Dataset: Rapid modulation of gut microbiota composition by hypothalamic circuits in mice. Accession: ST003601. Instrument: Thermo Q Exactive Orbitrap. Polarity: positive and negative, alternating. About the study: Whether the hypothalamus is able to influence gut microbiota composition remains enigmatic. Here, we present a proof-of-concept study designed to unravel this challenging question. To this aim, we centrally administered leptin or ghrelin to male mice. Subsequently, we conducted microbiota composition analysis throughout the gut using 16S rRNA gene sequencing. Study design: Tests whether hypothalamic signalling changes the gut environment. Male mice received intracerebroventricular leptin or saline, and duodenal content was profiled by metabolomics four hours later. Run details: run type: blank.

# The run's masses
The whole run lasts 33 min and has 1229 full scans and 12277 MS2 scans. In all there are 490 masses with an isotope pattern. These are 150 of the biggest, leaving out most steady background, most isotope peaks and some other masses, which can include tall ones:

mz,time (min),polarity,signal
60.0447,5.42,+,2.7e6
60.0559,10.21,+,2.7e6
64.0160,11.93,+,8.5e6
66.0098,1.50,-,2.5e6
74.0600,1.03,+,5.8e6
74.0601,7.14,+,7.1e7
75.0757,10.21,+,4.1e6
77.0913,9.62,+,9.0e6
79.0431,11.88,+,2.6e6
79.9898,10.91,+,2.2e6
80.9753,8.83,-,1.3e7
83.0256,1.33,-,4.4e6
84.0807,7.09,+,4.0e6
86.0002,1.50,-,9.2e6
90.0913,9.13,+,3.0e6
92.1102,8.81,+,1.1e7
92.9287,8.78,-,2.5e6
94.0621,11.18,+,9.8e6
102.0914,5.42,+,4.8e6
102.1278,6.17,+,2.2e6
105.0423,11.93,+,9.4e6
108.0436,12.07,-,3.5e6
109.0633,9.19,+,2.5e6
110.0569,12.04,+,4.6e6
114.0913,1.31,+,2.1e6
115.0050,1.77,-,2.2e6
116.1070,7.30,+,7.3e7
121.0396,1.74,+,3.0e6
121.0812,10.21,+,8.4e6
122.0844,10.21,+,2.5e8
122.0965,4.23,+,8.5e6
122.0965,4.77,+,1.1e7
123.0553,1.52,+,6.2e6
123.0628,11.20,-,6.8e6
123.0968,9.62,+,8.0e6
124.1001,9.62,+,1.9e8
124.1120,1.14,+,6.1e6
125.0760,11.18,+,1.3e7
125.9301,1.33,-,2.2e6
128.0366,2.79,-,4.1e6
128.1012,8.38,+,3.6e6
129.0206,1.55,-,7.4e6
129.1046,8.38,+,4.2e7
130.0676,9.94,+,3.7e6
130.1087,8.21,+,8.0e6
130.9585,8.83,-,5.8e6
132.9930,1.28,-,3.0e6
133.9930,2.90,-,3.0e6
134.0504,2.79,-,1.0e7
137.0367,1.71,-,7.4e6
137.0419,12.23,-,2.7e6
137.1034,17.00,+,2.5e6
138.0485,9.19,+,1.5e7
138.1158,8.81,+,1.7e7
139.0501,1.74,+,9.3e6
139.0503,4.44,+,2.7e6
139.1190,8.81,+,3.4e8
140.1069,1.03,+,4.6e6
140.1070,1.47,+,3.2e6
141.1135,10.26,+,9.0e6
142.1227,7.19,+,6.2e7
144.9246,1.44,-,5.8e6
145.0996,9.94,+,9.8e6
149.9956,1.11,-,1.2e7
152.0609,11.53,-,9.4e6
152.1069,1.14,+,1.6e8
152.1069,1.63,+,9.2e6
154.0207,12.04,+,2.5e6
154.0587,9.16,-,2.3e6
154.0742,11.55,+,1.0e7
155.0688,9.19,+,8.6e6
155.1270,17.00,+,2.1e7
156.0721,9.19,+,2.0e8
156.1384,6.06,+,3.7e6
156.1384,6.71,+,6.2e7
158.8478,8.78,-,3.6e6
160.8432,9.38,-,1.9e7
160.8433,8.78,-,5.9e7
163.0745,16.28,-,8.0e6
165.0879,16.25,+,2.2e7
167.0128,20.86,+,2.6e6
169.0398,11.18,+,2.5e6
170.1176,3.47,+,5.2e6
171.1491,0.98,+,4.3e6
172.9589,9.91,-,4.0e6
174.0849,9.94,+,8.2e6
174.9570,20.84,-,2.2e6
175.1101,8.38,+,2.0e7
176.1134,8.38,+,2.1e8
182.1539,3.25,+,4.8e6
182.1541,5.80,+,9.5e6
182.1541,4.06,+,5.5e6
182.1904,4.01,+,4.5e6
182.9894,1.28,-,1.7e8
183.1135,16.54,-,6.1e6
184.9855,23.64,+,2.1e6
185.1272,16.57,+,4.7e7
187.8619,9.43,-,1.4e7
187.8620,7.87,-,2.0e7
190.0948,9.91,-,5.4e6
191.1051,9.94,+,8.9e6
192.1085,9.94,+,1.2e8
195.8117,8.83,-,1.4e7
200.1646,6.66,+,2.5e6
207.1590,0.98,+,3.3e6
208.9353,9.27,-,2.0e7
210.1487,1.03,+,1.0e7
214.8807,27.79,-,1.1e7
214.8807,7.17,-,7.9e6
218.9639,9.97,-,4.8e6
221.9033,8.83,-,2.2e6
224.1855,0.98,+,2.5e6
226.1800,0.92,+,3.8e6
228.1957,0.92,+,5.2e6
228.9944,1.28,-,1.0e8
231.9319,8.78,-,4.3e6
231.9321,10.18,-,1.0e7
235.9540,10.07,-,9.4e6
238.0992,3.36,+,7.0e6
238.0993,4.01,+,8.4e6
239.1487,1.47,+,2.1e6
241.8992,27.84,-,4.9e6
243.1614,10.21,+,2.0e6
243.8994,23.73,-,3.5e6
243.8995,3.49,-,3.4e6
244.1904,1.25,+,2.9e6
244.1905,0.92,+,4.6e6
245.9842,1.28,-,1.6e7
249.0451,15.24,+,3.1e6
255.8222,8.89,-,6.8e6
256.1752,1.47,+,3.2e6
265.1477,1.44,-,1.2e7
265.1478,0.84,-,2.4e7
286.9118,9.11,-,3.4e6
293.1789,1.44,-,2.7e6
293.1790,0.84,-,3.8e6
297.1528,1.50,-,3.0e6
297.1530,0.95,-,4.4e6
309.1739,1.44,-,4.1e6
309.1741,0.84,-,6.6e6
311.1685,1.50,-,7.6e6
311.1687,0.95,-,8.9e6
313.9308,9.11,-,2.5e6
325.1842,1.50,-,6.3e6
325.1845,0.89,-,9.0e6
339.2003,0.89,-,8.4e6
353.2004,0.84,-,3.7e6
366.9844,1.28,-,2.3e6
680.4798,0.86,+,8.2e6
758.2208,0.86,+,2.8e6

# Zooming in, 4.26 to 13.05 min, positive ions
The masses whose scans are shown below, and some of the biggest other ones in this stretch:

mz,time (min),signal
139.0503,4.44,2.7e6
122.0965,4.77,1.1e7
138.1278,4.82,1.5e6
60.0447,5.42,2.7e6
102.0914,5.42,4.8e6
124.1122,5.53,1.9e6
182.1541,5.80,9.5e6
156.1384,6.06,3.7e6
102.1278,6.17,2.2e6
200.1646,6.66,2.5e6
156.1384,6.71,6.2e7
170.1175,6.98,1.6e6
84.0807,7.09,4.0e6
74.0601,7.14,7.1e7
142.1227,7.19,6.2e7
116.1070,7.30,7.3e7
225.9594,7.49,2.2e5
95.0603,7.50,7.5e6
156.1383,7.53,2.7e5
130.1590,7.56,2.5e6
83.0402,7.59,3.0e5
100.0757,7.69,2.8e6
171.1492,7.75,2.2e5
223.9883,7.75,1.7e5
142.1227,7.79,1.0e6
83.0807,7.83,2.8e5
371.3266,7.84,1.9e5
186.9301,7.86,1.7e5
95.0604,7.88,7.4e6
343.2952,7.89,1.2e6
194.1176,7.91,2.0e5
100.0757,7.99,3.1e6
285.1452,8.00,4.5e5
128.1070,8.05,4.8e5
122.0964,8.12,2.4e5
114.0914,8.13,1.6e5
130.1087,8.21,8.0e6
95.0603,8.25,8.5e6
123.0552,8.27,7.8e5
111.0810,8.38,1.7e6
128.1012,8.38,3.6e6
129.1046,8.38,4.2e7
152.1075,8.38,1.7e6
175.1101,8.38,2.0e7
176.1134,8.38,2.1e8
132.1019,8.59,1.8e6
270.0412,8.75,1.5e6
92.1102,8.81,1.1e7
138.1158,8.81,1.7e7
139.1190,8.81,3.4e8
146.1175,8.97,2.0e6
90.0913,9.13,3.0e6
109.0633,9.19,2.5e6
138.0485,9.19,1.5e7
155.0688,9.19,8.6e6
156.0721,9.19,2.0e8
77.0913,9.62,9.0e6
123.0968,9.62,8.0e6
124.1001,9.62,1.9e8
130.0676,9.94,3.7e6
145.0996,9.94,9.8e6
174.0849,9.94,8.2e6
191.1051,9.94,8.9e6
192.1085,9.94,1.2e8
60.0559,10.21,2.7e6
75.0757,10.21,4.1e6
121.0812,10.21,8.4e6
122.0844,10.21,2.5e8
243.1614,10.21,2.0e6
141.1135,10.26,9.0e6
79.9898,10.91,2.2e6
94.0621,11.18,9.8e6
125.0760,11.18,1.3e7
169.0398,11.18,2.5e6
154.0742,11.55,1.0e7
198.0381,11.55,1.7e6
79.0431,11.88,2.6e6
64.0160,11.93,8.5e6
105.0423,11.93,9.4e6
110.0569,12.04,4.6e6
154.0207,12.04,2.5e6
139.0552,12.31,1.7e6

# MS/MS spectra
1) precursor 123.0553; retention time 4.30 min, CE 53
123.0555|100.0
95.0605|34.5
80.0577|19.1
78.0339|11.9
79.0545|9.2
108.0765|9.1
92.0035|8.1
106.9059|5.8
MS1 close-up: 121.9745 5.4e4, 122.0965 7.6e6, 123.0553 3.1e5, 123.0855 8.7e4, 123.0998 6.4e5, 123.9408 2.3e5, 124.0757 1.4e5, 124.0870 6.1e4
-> Ion formula C6H7N2O+; adduct and structure open. The spectrum may be mixed.

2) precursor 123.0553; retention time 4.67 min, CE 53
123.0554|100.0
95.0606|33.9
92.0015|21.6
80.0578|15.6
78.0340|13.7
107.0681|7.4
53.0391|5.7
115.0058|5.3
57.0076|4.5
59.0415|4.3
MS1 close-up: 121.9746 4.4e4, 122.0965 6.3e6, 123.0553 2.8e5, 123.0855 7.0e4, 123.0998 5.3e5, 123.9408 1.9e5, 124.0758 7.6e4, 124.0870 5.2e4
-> Ion C6H7N2O+, likely [M+H]+ of C6H6N2O; structure open. Confidence 0.92.
Peak formulas, by exact mass:
123.0554: C6H7N2O+ precursor
95.0606: C5H7N2+ loss of CO
78.0340: C5H4N+ loss of CH3NO
53.0391: C4H5+ loss of C2H2N2O
Structure candidates for C6H8N2O2 [M+H-H2O]+, most likely first:
gaboxadol, Oc1noc2c1CCNC2 19%
other 81%

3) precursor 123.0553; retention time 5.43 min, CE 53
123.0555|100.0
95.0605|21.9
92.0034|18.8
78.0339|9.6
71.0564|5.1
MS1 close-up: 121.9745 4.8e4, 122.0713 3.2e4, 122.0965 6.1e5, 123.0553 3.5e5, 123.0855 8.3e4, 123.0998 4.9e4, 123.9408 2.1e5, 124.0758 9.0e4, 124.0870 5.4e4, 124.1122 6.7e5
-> Ion C6H7N2O+, likely [M+H]+ of C6H6N2O; structure open. Confidence 0.82.
Peak formulas, by exact mass:
123.0555: C6H7N2O+ precursor
95.0605: C5H7N2+ loss of CO
78.0339: C5H4N+ loss of CH3NO

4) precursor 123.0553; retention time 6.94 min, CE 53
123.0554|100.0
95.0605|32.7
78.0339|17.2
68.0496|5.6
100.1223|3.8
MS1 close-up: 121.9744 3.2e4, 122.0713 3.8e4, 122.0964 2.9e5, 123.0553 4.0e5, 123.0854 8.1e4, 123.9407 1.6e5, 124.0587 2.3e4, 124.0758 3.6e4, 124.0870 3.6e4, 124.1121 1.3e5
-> Ion C6H7N2O+, likely [M+H]+ of C6H6N2O; structure open. Confidence 0.90.
Peak formulas, by exact mass:
123.0554: C6H7N2O+ precursor
95.0605: C5H7N2+ loss of CO
78.0339: C5H4N+ loss of CH3NO
68.0496: C4H6N+ loss of C2HNO

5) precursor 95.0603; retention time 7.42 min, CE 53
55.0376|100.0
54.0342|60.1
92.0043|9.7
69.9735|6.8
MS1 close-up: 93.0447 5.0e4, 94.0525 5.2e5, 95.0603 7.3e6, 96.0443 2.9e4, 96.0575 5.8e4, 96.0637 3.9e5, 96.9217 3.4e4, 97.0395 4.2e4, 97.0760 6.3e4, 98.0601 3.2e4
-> Ion formula C5H7N2+; adduct and structure open. Much of the strong signal is not assigned to this ion.

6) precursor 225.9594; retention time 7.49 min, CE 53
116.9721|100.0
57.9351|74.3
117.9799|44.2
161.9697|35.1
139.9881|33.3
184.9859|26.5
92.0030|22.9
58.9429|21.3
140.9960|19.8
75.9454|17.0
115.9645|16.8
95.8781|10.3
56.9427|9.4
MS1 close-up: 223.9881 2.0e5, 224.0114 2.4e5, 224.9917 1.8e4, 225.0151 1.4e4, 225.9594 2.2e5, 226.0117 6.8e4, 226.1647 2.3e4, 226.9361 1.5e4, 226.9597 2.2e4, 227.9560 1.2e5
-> Likely inorganic or metal-containing ion. Confidence 0.80.

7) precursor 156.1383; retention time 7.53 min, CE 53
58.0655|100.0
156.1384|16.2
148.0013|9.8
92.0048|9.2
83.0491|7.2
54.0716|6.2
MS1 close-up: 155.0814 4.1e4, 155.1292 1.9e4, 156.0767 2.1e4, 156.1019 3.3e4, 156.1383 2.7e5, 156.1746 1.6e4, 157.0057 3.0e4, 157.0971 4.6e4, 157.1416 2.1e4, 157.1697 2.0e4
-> Ion C9H18NO+, likely [M+H]+ of C9H17NO; structure open. Confidence 0.75.
Peak formulas, by exact mass:
156.1384: C9H18NO+ precursor
83.0491: C5H7O+ loss of C4H11N
58.0655: C3H8N+ loss of C6H10O
Structure candidates for C9H17NO [M+H]+, most likely first:
Triacetonamine, CC1(C)CC(=O)CC(C)(C)N1 16%
other 84%

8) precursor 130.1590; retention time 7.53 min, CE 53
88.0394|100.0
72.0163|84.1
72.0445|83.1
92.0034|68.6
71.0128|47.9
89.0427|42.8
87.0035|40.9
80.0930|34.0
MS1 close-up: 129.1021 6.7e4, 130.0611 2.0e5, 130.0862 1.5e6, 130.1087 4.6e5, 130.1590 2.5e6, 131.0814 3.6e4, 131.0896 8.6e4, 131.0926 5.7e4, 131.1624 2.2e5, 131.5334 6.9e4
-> Best ion formula, uncertain: C8H20N+. Much of the strong signal is not assigned to this ion.

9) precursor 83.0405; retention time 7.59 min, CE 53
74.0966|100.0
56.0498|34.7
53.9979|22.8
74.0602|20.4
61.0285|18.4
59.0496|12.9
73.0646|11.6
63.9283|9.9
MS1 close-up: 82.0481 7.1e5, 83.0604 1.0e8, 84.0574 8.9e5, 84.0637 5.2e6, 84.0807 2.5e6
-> Unknown. The spectrum may be mixed.

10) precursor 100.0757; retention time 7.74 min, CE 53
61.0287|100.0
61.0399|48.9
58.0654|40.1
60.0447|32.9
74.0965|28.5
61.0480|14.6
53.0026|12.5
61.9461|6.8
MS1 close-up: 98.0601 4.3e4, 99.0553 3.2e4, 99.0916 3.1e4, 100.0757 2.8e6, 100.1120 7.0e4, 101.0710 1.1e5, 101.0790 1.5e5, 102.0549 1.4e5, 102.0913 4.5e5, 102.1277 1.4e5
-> Best ion formula, uncertain: C5H10NO+. Much of the strong signal is not assigned to this ion.

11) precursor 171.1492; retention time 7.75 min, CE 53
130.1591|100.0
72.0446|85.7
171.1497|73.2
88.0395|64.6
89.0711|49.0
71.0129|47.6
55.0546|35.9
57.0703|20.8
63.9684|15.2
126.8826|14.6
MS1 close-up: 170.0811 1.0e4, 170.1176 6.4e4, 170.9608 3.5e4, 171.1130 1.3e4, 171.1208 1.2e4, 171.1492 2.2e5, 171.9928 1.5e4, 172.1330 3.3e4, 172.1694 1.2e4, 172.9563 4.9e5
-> Ion formula C9H19N2O+; adduct and structure open. Another ion of the same compound would help confirm this.

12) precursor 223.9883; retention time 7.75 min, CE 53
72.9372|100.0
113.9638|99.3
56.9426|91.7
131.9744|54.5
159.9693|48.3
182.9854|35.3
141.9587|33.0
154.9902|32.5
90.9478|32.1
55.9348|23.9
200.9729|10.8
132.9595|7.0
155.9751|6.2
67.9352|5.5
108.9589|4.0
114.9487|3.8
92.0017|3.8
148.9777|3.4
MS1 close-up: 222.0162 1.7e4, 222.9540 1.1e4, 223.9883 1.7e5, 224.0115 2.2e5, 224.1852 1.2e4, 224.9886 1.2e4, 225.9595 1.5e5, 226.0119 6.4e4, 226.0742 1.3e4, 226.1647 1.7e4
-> Likely inorganic or metal-containing ion. Confidence 0.80. The spectrum may be mixed.

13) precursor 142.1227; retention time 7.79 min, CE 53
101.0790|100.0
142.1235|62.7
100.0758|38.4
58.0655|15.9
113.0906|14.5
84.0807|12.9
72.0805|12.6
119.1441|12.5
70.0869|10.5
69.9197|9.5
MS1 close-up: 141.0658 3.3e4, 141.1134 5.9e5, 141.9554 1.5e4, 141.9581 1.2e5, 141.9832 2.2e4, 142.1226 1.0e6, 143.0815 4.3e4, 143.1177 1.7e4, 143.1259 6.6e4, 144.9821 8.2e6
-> Ion formula C8H16NO+; adduct and structure open. A better scan would help confirm this.

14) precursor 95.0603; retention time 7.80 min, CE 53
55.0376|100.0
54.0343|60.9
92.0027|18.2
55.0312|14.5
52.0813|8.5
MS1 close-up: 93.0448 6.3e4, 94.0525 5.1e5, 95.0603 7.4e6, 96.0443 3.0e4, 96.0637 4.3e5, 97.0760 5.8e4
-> Ion formula C5H7N2+; adduct and structure open. Much of the strong signal is not assigned to this ion.

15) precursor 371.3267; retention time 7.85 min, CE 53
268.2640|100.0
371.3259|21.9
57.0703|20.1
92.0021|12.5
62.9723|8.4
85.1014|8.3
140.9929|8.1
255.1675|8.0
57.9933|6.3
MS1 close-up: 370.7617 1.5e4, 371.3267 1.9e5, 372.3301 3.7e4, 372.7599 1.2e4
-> Ion formula C21H43N2O3+; adduct and structure open. Confidence 0.99.
Peak formulas, by exact mass:
371.3259: C21H43N2O3+ precursor
268.2640: C17H34NO+ loss of C4H9NO2
85.1014: C6H13+
57.9933: CNO2+
57.0703: C4H9+

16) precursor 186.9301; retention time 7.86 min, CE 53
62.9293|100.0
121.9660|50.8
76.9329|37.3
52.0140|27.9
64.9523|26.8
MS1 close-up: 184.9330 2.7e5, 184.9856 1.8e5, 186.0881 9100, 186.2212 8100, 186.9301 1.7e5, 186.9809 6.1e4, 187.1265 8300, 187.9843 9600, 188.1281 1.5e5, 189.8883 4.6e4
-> Likely inorganic or metal-containing ion. Confidence 0.65.

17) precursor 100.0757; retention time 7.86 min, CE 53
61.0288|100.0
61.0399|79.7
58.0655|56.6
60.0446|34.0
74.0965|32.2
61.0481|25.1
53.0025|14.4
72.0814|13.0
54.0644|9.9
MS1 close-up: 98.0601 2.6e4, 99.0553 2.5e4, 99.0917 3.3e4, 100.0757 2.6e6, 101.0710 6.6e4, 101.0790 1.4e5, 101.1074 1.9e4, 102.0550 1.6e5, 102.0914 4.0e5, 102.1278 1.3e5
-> Best ion formula, uncertain: C5H10NO+. Much of the strong signal is not assigned to this ion.

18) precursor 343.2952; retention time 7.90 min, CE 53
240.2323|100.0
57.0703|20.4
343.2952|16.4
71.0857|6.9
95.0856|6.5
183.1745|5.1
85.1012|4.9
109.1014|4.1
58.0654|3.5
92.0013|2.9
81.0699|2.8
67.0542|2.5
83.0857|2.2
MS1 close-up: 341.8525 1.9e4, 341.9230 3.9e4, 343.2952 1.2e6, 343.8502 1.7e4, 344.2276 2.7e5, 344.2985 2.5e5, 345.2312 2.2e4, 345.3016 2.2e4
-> Lauramidopropyl betaine, C19H38N2O3, [M+H]+, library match (level 2). SMILES CCCCCCCCCCCC(=O)NCCC[N+](C)(C)CC(=O)[O-] The spectrum does not place double bonds or branches.
Peak formulas, by exact mass:
343.2952: C19H39N2O3+ precursor
240.2323: C15H30NO+ loss of C4H9NO2
183.1745: C12H23O+ loss of C7H16N2O2
109.1014: C8H13+
95.0856: C7H11+
85.1012: C6H13+
83.0857: C6H11+
81.0699: C6H9+
71.0857: C5H11+
67.0542: C5H7+
58.0654: C3H8N+
57.0703: C4H9+

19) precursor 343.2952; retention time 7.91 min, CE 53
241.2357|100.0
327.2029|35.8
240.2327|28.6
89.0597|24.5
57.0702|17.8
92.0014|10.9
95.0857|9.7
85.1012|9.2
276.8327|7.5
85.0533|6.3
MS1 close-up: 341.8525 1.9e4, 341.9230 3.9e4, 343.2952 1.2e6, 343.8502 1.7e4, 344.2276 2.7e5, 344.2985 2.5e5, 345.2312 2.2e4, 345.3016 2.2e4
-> Best ion formula, uncertain: C19H39N2O3+. Much of the strong signal is not assigned to this ion.

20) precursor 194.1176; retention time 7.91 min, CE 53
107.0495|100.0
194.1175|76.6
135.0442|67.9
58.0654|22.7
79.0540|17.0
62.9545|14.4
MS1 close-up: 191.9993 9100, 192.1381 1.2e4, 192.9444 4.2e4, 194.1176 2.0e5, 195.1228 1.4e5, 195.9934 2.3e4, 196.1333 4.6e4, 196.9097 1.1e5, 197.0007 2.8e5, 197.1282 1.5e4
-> Mass differences fit C3H9N to 135.0442.

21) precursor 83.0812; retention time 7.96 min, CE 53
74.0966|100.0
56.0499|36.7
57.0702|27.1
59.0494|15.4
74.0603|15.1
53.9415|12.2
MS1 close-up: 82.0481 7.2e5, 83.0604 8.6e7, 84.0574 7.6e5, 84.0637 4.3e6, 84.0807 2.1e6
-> No annotation. The spectrum may be mixed.

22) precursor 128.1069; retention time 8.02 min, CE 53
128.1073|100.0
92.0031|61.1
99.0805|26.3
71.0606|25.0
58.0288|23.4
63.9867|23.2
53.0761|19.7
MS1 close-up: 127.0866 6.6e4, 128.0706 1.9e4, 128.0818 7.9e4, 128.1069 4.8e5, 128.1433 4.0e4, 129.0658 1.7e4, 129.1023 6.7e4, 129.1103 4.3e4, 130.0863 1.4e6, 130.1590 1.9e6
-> Best ion formula, uncertain: C7H14NO+.

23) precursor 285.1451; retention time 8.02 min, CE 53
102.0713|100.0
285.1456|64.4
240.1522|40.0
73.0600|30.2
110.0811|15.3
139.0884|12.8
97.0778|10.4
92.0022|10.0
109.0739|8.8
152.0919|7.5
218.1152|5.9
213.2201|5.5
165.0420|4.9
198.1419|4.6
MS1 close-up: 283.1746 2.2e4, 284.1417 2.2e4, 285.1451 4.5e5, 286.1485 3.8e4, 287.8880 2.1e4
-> Mass differences fit C6H10O4 to 139.0884.

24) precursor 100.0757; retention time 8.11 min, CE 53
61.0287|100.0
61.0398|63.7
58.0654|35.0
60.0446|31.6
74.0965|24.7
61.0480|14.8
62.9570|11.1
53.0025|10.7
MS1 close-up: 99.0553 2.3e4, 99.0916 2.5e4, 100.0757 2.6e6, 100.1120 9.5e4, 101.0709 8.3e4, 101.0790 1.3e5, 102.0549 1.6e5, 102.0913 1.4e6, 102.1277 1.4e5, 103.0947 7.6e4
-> Best ion formula, uncertain: C5H10NO+. Much of the strong signal is not assigned to this ion.

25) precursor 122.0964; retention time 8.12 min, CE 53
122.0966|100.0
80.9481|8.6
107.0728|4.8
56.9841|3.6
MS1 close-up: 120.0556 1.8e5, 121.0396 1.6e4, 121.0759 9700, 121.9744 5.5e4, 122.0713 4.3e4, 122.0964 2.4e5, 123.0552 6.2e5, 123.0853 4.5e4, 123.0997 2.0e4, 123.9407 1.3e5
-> Ion C8H12N+, likely [M+H]+ of C8H11N; structure open.

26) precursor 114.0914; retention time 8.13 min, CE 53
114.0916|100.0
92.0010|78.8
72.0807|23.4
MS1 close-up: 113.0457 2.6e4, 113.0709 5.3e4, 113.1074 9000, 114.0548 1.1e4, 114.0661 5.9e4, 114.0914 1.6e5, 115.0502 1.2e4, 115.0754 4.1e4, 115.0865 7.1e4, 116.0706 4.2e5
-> Ion formula C6H12NO+; adduct and structure open. Another ion of the same compound would help confirm this.

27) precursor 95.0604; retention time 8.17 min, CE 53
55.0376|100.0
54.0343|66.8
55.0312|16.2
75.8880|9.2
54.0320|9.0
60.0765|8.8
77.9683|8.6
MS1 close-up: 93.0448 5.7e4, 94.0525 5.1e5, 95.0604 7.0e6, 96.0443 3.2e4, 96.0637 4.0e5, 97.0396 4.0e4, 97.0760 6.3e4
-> Best ion formula, uncertain: C5H7N2+. Much of the strong signal is not assigned to this ion.

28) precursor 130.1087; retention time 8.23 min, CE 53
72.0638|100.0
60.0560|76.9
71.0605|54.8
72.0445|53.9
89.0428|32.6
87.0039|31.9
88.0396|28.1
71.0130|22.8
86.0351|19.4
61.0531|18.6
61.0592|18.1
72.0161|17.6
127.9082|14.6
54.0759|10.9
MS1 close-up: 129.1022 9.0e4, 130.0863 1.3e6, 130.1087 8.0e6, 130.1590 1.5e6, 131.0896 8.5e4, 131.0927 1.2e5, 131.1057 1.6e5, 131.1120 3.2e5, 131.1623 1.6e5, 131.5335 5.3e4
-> Best ion formula, uncertain: C4H12N5+. A better scan would help confirm this. Much of the strong signal is not assigned to this ion.

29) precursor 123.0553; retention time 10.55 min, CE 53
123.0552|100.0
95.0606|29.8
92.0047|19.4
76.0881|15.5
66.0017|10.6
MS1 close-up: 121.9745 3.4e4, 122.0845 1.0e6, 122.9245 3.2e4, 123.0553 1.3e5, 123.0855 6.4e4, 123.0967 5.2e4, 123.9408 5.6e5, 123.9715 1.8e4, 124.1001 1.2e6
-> Best ion formula, uncertain: C6H7N2O+. The spectrum may be mixed.

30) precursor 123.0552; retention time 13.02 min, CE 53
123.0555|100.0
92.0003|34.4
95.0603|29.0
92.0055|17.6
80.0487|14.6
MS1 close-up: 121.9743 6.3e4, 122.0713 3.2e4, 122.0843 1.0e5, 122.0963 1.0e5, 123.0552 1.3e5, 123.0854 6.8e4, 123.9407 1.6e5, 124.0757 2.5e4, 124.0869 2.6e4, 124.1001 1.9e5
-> Ion formula C6H7N2O+; adduct and structure open.

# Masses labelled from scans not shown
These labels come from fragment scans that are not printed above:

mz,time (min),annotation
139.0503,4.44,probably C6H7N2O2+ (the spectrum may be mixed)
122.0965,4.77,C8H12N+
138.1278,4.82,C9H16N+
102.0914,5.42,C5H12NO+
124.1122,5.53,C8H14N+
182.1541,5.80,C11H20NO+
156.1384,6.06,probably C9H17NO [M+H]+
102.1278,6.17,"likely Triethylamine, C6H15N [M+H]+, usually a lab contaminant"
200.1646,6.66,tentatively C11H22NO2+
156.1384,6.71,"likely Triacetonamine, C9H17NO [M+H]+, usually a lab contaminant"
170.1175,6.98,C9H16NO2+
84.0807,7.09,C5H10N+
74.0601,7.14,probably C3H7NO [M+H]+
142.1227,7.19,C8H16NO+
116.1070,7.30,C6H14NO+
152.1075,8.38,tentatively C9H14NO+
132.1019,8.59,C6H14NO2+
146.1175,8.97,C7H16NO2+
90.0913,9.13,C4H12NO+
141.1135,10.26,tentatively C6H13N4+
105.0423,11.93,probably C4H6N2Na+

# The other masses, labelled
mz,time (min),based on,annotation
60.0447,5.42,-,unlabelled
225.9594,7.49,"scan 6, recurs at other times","probably an inorganic or metal-containing ion (perhaps background, or a peak's tail)"
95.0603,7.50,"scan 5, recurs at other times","probably C5H7N2+ (the spectrum may be mixed) (perhaps background, or a peak's tail)"
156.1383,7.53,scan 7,probably C9H17NO [M+H]+
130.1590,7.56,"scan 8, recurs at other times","tentatively C8H20N+ (the spectrum may be mixed) (perhaps background, or a peak's tail)"
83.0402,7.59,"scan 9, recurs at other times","unlabelled (perhaps background, or a peak's tail)"
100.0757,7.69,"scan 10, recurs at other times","tentatively C5H10NO+ (the spectrum may be mixed) (perhaps background, or a peak's tail)"
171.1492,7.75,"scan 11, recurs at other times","probably C9H19N2O+ (perhaps background, or a peak's tail)"
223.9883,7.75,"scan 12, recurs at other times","probably an inorganic or metal-containing ion (perhaps background, or a peak's tail)"
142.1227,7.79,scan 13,probably C8H16NO+
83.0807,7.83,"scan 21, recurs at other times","unlabelled (perhaps background, or a peak's tail)"
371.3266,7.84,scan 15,C21H43N2O3+
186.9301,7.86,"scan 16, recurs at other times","probably an inorganic or metal-containing ion (perhaps background, or a peak's tail)"
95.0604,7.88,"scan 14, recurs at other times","probably C5H7N2+ (the spectrum may be mixed) (perhaps background, or a peak's tail)"
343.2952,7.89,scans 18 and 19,"putatively Lauramidopropyl betaine or an isomer, C19H38N2O3 [M+H]+, usually a lab contaminant"
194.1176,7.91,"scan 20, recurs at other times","unlabelled (perhaps background, or a peak's tail)"
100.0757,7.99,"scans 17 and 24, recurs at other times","tentatively C5H10NO+ (the spectrum may be mixed) (perhaps background, or a peak's tail)"
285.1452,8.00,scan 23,unlabelled
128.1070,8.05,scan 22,tentatively C7H14NO+
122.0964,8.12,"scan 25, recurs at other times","probably C8H11N [M+H]+ (perhaps background, or a peak's tail)"
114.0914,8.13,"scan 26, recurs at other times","probably C6H12NO+ (perhaps background, or a peak's tail)"
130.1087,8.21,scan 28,tentatively C4H12N5+ (the spectrum may be mixed)
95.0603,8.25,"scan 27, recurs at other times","tentatively C5H7N2+ (the spectrum may be mixed) (perhaps background, or a peak's tail)"
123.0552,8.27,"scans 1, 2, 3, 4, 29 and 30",probably C6H6N2O [M+H]+
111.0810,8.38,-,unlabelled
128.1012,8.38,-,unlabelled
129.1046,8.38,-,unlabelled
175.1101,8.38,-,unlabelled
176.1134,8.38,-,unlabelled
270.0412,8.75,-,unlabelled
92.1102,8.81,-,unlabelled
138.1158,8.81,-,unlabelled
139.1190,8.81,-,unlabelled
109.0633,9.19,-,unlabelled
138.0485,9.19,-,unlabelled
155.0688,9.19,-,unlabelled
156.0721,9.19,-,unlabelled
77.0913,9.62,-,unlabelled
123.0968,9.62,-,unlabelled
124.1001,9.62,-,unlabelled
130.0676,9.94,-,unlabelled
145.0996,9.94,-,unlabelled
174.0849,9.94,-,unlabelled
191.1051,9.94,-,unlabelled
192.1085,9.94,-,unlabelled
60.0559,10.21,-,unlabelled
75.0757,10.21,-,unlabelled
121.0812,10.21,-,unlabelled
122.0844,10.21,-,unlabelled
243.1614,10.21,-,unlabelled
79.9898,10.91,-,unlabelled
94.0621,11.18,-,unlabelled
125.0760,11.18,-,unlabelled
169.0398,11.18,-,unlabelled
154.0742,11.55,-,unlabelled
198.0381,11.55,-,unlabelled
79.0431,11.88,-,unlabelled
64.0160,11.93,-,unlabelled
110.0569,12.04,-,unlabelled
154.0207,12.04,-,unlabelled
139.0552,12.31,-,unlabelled